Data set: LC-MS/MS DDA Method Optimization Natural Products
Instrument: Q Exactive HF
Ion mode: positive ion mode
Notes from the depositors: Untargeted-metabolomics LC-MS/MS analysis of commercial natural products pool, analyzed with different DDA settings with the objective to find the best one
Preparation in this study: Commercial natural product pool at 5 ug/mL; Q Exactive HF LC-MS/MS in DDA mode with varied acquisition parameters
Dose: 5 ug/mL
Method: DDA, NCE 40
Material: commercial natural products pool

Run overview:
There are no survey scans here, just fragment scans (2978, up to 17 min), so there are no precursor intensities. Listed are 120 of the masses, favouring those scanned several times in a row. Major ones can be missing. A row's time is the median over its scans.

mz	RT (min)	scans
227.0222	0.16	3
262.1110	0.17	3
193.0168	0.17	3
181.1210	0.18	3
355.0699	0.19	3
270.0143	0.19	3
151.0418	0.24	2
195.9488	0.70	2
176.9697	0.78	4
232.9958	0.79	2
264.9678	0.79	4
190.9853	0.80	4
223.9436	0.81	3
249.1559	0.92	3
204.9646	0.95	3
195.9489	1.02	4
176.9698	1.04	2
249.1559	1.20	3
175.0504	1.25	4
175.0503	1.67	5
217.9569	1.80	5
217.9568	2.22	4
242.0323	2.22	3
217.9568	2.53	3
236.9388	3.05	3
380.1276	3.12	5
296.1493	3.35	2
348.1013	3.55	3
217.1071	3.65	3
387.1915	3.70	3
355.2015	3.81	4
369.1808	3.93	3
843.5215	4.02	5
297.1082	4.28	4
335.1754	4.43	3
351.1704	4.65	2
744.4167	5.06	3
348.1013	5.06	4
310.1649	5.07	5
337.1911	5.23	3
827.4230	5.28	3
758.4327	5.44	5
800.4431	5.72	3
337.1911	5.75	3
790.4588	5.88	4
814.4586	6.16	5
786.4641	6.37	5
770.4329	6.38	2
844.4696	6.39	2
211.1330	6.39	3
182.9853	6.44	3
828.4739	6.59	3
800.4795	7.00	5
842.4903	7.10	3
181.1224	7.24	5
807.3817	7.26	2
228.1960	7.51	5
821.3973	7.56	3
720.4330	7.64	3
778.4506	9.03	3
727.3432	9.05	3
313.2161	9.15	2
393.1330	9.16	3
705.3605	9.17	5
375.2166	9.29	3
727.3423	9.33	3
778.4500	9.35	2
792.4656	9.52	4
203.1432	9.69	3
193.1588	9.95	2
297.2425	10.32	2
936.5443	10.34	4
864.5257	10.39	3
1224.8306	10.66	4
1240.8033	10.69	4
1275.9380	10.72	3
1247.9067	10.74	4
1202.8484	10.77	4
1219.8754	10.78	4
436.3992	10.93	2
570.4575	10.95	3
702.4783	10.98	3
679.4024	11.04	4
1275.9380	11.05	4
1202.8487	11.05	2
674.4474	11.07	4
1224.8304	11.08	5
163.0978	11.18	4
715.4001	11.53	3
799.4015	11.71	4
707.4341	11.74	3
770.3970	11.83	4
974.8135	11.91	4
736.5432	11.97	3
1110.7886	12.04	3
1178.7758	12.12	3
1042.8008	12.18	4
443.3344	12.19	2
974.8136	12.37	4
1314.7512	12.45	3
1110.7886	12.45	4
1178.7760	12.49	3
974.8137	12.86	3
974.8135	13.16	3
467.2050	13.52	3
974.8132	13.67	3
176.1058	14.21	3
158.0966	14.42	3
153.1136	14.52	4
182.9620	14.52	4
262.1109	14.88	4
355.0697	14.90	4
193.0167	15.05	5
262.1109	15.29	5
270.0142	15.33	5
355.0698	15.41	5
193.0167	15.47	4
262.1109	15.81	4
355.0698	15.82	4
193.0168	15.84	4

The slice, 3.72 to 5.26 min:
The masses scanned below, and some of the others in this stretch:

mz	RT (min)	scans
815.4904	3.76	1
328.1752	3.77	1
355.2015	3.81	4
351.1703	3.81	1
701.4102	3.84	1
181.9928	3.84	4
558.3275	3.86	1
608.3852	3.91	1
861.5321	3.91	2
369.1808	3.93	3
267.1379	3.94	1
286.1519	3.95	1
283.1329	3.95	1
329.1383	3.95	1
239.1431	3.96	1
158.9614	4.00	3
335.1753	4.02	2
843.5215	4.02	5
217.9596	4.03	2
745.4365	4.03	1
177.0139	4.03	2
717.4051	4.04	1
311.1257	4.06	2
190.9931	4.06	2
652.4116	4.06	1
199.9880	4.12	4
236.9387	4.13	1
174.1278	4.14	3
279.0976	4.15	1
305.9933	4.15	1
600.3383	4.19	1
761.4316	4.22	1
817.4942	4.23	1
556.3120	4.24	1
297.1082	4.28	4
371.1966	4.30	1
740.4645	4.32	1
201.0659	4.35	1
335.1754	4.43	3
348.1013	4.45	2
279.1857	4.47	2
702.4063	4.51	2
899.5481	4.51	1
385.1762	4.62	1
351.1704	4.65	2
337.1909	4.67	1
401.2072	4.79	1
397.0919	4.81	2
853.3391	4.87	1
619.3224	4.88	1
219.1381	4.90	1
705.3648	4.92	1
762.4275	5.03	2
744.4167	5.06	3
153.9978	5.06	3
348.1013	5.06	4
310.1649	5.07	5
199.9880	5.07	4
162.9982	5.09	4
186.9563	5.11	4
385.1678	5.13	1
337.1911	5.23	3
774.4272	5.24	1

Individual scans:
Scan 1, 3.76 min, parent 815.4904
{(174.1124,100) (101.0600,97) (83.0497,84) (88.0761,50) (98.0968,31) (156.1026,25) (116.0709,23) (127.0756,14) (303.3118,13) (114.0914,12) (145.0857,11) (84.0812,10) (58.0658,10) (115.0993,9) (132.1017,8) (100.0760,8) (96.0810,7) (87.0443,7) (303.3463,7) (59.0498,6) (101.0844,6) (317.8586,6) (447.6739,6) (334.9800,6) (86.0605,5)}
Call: [M+H]+ of C41H70N2O14; best candidate, uncertain: COC1C(O)CC(=O)OC(C)CC=CC=CC(OC2CCC(N)C(C)O2)C(C)CC(CC=O)C1OC1OC(C)C(OC2CC(C)(O)C(O)C(C)O2)C(N(C)C)C1O. Likely class: Organooxygen compounds.
Chance of each structure for C41H70N2O14 [M+H]+: COC1C(O)CC(=O)OC(C)CC=CC=CC(OC2CCC(N)C(C)O2)C(C)CC(CC=O)C1OC1OC(C)C(OC2CC(C)(O)C(O)C(C)O2)C(N(C)C)C1O (0.59) | something else (0.41)
Peak formulas, by exact mass: m/z 174.1124 C8H16NO3+ | m/z 156.1026 C8H14NO2+ | m/z 145.0857 C7H13O3+ | m/z 132.1017 C6H14NO2+ | m/z 127.0756 C7H11O2+ | m/z 116.0709 C5H10NO2+ | m/z 114.0914 C6H12NO+ | m/z 101.0600 C5H9O2+ | m/z 100.0760 C5H10NO+ | m/z 98.0968 C6H12N+ | m/z 96.0810 C6H10N+ | m/z 88.0761 C4H10NO+ | m/z 87.0443 C4H7O2+ | m/z 86.0605 C4H8NO+ | m/z 84.0812 C5H10N+ | m/z 83.0497 C5H7O+ | m/z 59.0498 C3H7O+ | m/z 58.0658 C3H8N+

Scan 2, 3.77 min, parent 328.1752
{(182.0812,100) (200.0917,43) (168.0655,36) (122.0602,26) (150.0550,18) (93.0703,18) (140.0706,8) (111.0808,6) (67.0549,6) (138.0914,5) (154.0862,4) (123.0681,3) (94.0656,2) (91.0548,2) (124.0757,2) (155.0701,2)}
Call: [M+H]+ of C16H25NO6; best candidate, uncertain: COC(=O)C1(C(O)C2C=CCCC2)NC(=O)C(CCO)C1(C)O.
Chance of each structure for C16H25NO6 [M+H]+: COC(=O)C1(C(O)C2C=CCCC2)NC(=O)C(CCO)C1(C)O (0.53) | something else (0.47)
Peak formulas, by exact mass: m/z 200.0917 C9H14NO4+ | m/z 182.0812 C9H12NO3+ | m/z 168.0655 C8H10NO3+ | m/z 154.0862 C8H12NO2+ | m/z 150.0550 C8H8NO2+ | m/z 140.0706 C7H10NO2+ | m/z 138.0914 C8H12NO+ | m/z 122.0602 C7H8NO+ | m/z 111.0808 C7H11O+ | m/z 93.0703 C7H9+ | m/z 67.0549 C5H7+

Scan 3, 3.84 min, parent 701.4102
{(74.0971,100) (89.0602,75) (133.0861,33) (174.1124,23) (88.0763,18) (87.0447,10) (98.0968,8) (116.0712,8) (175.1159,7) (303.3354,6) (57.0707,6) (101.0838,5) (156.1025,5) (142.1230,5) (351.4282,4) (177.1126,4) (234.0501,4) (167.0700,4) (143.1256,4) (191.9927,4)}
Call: Small ions: 174.1124 C8H16NO3+, 133.0861 C6H13O3+, 116.0712 C5H10NO2+, 98.0968 C6H12N+, 89.0602 C4H9O2+, 88.0763 C4H10NO+.

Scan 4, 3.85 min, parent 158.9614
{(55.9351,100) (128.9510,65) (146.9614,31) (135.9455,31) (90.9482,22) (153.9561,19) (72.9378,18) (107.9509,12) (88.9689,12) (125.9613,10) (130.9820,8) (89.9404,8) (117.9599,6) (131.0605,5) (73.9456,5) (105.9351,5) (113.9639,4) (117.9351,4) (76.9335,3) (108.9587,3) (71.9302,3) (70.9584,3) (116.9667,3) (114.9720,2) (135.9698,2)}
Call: Reads as salt cluster ion.

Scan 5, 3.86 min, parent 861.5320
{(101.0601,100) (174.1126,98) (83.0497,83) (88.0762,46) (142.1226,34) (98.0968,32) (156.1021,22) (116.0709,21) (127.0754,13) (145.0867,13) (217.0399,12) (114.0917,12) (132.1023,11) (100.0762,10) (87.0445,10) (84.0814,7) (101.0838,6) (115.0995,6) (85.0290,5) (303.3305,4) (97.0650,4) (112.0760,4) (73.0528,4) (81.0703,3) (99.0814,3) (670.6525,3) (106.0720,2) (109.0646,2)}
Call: Ion formula C43H77N2O15+; adduct and structure open.
Peak formulas, by exact mass: m/z 174.1126 C8H16NO3+ | m/z 156.1021 C8H14NO2+ | m/z 145.0867 C7H13O3+ | m/z 142.1226 C8H16NO+ | m/z 132.1023 C6H14NO2+ | m/z 127.0754 C7H11O2+ | m/z 116.0709 C5H10NO2+ | m/z 114.0917 C6H12NO+ | m/z 101.0601 C5H9O2+ | m/z 100.0762 C5H10NO+ | m/z 98.0968 C6H12N+ | m/z 88.0762 C4H10NO+ | m/z 87.0445 C4H7O2+ | m/z 85.0290 C4H5O2+ | m/z 84.0814 C5H10N+ | m/z 83.0497 C5H7O+

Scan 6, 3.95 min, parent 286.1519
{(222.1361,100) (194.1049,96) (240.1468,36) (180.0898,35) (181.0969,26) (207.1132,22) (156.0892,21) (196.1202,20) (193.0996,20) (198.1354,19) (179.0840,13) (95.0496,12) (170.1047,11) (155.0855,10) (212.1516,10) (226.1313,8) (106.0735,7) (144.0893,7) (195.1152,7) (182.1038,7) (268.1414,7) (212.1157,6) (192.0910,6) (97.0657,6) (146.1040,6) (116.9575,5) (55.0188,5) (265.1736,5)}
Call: Losses from the precursor: CH2O2 to 240.1468, CH2O2 + H2O to 222.1361. Small ions: 95.0496 C6H7O+.

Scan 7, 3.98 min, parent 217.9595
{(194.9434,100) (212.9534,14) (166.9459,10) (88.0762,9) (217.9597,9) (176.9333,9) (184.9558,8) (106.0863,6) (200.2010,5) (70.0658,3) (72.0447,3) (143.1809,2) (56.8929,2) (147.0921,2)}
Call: Reads as inorganic or metal-containing ion.

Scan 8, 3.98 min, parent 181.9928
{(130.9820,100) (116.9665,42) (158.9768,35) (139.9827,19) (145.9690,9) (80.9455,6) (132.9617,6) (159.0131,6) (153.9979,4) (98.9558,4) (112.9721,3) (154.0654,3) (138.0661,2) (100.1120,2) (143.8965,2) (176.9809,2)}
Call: Reads as inorganic or metal-containing ion.

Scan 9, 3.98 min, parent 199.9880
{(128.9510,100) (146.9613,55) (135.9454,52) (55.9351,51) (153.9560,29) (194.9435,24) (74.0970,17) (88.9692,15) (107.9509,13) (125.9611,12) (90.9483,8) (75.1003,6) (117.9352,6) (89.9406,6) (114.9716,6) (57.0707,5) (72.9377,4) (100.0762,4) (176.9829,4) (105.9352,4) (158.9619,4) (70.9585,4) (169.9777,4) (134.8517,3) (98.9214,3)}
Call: Reads as inorganic or metal-containing ion.

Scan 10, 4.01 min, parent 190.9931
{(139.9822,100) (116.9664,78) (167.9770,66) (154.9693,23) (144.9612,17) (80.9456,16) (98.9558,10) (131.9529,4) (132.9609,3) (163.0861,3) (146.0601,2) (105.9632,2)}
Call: Reads as inorganic or metal-containing ion.

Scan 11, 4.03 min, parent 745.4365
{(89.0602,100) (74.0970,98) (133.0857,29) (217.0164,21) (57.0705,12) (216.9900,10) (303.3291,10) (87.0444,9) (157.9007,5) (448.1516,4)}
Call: Small ions: 133.0857 C6H13O3+, 89.0602 C4H9O2+, 87.0444 C4H7O2+.

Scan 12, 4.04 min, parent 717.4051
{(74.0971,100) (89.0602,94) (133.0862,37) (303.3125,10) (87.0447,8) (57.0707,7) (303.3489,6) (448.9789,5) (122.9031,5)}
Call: Small ions: 133.0862 C6H13O3+, 89.0602 C4H9O2+, 87.0447 C4H7O2+.

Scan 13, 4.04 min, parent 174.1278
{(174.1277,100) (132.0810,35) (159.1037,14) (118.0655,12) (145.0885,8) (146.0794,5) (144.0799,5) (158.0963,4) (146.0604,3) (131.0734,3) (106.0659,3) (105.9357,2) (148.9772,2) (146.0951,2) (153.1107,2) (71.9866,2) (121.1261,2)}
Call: [M+H]+ of C12H15N, probably 2,2,4-Trimethyl-1,2-dihydroquinoline, CC1=CC(C)(C)Nc2ccccc21. Likely class: Quinolines and derivatives.
Chance of each structure for C12H15N [M+H]+: 2,2,4-Trimethyl-1,2-dihydroquinoline, CC1=CC(C)(C)Nc2ccccc21 (0.88) | something else (0.12)
Peak formulas, by exact mass: m/z 174.1277 C12H16N+ precursor | m/z 159.1037 C11H13N+• | m/z 158.0963 C11H12N+ | m/z 145.0885 C10H11N+• | m/z 132.0810 C9H10N+ | m/z 118.0655 C8H8N+ | m/z 106.0659 C7H8N+

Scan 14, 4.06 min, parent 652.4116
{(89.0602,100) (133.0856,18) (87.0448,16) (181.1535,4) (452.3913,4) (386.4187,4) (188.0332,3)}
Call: [M+NH4]+ of C28H58O15, probably HO-PEG14-OH, OCCOCCOCCOCCOCCOCCOCCOCCOCCOCCOCCOCCOCCOCCO. Likely class: Organooxygen compounds.
Chance of each structure for C28H58O15 [M+NH4]+: HO-PEG14-OH, OCCOCCOCCOCCOCCOCCOCCOCCOCCOCCOCCOCCOCCOCCO (0.84) | something else (0.16)
Peak formulas, by exact mass: m/z 133.0856 C6H13O3+ from *CCOCCOCCO | m/z 89.0602 C4H9O2+ from *CCOCCO | m/z 87.0448 C4H7O2+

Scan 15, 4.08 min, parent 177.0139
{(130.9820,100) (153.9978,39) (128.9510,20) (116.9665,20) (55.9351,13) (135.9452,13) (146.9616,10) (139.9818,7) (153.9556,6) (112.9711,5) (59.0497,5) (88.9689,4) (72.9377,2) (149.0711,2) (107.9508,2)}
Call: Reads as inorganic or metal-containing ion.

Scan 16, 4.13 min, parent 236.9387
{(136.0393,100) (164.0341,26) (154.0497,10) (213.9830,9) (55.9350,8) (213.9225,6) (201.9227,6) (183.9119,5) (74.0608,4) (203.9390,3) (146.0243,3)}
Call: Reads as inorganic or metal-containing ion.

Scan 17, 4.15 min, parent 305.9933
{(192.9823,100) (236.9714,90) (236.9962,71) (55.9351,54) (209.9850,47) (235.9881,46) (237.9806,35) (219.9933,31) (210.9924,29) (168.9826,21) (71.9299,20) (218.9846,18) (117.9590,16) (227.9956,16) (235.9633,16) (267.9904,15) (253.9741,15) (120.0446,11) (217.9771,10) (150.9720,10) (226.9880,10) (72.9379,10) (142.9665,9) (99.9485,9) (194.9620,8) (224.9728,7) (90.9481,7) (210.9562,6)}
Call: Reads as inorganic or metal-containing ion.

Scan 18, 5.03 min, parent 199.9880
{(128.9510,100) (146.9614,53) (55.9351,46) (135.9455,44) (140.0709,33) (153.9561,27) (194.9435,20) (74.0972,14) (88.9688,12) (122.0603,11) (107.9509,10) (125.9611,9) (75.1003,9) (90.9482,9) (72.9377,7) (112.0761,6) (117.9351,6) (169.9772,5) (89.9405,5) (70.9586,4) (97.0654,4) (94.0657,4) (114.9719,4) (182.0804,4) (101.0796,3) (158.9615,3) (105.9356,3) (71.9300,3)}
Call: Reads as inorganic or metal-containing ion.

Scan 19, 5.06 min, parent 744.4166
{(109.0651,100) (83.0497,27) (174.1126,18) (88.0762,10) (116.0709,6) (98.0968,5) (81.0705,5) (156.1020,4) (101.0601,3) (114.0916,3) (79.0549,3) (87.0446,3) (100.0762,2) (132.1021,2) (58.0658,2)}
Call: [M+H]+ of C37H61NO14; best candidate, uncertain: Leucomycin A9, COC1C(O)CC(=O)OC(C)CC=CC=CC(O)C(C)CC(CC=O)C1OC1OC(C)C(OC2CC(C)(O)C(OC(C)=O)C(C)O2)C(N(C)C)C1O.
Chance of each structure for C37H61NO14 [M+H]+: Leucomycin A9, COC1C(O)CC(=O)OC(C)CC=CC=CC(O)C(C)CC(CC=O)C1OC1OC(C)C(OC2CC(C)(O)C(OC(C)=O)C(C)O2)C(N(C)C)C1O (0.69) | COC1C(OC(C)=O)CC(=O)OC(C)CC=CC=CC(O)C(C)CC(CC=O)C1OC1OC(C)C(OC2CC(C)(O)C(O)C(C)O2)C(N(C)C)C1O (0.04) | something else (0.27)
Peak formulas, by exact mass: m/z 174.1126 C8H16NO3+ | m/z 156.1020 C8H14NO2+ | m/z 116.0709 C5H10NO2+ | m/z 109.0651 C7H9O+ | m/z 98.0968 C6H12N+ | m/z 88.0762 C4H10NO+ | m/z 83.0497 C5H7O+ | m/z 81.0705 C6H9+

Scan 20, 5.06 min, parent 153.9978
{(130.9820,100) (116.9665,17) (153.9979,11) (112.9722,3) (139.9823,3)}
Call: Reads as inorganic or metal-containing ion.

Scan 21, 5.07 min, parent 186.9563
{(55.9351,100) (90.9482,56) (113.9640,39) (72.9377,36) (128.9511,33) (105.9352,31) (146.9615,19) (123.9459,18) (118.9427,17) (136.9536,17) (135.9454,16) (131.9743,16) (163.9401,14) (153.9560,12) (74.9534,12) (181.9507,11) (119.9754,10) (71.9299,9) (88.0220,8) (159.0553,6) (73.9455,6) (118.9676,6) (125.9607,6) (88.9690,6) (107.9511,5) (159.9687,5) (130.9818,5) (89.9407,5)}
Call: Reads as inorganic or metal-containing ion.

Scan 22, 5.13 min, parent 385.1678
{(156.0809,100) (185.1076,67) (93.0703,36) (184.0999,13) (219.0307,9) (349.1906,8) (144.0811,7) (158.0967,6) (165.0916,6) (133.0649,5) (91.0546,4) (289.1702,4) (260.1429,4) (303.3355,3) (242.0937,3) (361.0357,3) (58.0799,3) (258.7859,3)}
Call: Best ion formula, uncertain: C22H26ClN2O2+.
Peak formulas, by exact mass: m/z 349.1906 C22H25N2O2+ | m/z 185.1076 C12H13N2+ | m/z 184.0999 C12H12N2+• | m/z 165.0916 C10H13O2+ | m/z 158.0967 C11H12N+ | m/z 156.0809 C11H10N+ | m/z 144.0811 C10H10N+ | m/z 133.0649 C9H9O+ | m/z 93.0703 C7H9+

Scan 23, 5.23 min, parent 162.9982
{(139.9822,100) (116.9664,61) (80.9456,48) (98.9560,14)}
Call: Reads as inorganic or metal-containing ion.

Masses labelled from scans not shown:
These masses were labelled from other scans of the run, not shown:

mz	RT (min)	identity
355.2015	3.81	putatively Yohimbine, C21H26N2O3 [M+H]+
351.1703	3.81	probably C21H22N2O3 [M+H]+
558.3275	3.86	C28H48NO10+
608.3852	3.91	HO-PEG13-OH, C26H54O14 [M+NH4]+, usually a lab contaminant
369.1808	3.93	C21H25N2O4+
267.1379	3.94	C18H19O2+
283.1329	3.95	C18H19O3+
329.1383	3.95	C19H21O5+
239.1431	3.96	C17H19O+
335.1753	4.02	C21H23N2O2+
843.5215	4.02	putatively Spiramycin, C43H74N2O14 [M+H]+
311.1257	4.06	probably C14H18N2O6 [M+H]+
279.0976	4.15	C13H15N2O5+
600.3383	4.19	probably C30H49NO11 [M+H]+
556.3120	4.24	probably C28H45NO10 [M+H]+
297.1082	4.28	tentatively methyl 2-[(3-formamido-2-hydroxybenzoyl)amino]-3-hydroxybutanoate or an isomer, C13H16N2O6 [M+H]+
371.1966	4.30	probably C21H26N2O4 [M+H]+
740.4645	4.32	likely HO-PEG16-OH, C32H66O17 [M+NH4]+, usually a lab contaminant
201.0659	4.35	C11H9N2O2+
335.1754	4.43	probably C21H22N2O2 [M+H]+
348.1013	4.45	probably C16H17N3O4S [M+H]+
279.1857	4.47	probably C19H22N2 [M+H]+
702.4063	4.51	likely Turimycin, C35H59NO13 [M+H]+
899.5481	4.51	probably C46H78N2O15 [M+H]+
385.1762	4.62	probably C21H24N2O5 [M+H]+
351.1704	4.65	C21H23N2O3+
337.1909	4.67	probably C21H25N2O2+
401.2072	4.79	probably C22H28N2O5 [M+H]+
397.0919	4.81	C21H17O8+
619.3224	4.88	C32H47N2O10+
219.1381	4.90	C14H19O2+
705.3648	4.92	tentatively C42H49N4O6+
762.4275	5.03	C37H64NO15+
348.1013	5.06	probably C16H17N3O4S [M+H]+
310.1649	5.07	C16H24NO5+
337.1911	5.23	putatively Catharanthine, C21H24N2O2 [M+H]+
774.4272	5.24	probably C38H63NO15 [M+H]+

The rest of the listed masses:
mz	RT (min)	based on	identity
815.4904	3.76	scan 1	tentatively COC1C(O)CC(=O)OC(C)CC=CC=CC(OC2CCC(N)C(C)O2)C(C)CC(CC=O)C1OC1OC(C)C(OC2CC(C)(O)C(O)C(C)O2)C(N(C)C)C1O, C41H70N2O14 [M+H]+
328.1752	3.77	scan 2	tentatively COC(=O)C1(C(O)C2C=CCCC2)NC(=O)C(CCO)C1(C)O, C16H25NO6 [M+H]+
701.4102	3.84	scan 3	unknown
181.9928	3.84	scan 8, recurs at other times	probably an inorganic or metal-containing ion (perhaps background, or a peak's tail)
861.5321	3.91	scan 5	C43H77N2O15+
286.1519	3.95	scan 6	unknown
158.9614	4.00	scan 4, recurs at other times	probably a salt cluster ion (perhaps background, or a peak's tail)
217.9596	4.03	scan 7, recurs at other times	probably an inorganic or metal-containing ion (perhaps background, or a peak's tail)
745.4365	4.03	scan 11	unknown
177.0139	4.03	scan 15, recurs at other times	probably an inorganic or metal-containing ion (perhaps background, or a peak's tail)
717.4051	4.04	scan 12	unknown
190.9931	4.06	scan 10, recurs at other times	probably an inorganic or metal-containing ion (perhaps background, or a peak's tail)
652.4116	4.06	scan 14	likely HO-PEG14-OH, C28H58O15 [M+NH4]+, usually a lab contaminant
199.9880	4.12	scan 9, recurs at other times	probably an inorganic or metal-containing ion (perhaps background, or a peak's tail)
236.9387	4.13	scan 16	probably an inorganic or metal-containing ion
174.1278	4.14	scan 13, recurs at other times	likely 2,2,4-Trimethyl-1,2-dihydroquinoline, C12H15N [M+H]+, usually a lab contaminant (perhaps background, or a peak's tail)
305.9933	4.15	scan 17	probably an inorganic or metal-containing ion
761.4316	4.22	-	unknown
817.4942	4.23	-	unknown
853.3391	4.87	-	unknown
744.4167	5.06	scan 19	tentatively Leucomycin A9, C37H61NO14 [M+H]+
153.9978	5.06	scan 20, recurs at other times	probably an inorganic or metal-containing ion (perhaps background, or a peak's tail)
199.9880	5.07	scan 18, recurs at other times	probably an inorganic or metal-containing ion (perhaps background, or a peak's tail)
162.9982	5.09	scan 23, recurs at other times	probably an inorganic or metal-containing ion (perhaps background, or a peak's tail)
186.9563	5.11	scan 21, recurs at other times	probably an inorganic or metal-containing ion (perhaps background, or a peak's tail)
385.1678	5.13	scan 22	tentatively C22H26ClN2O2+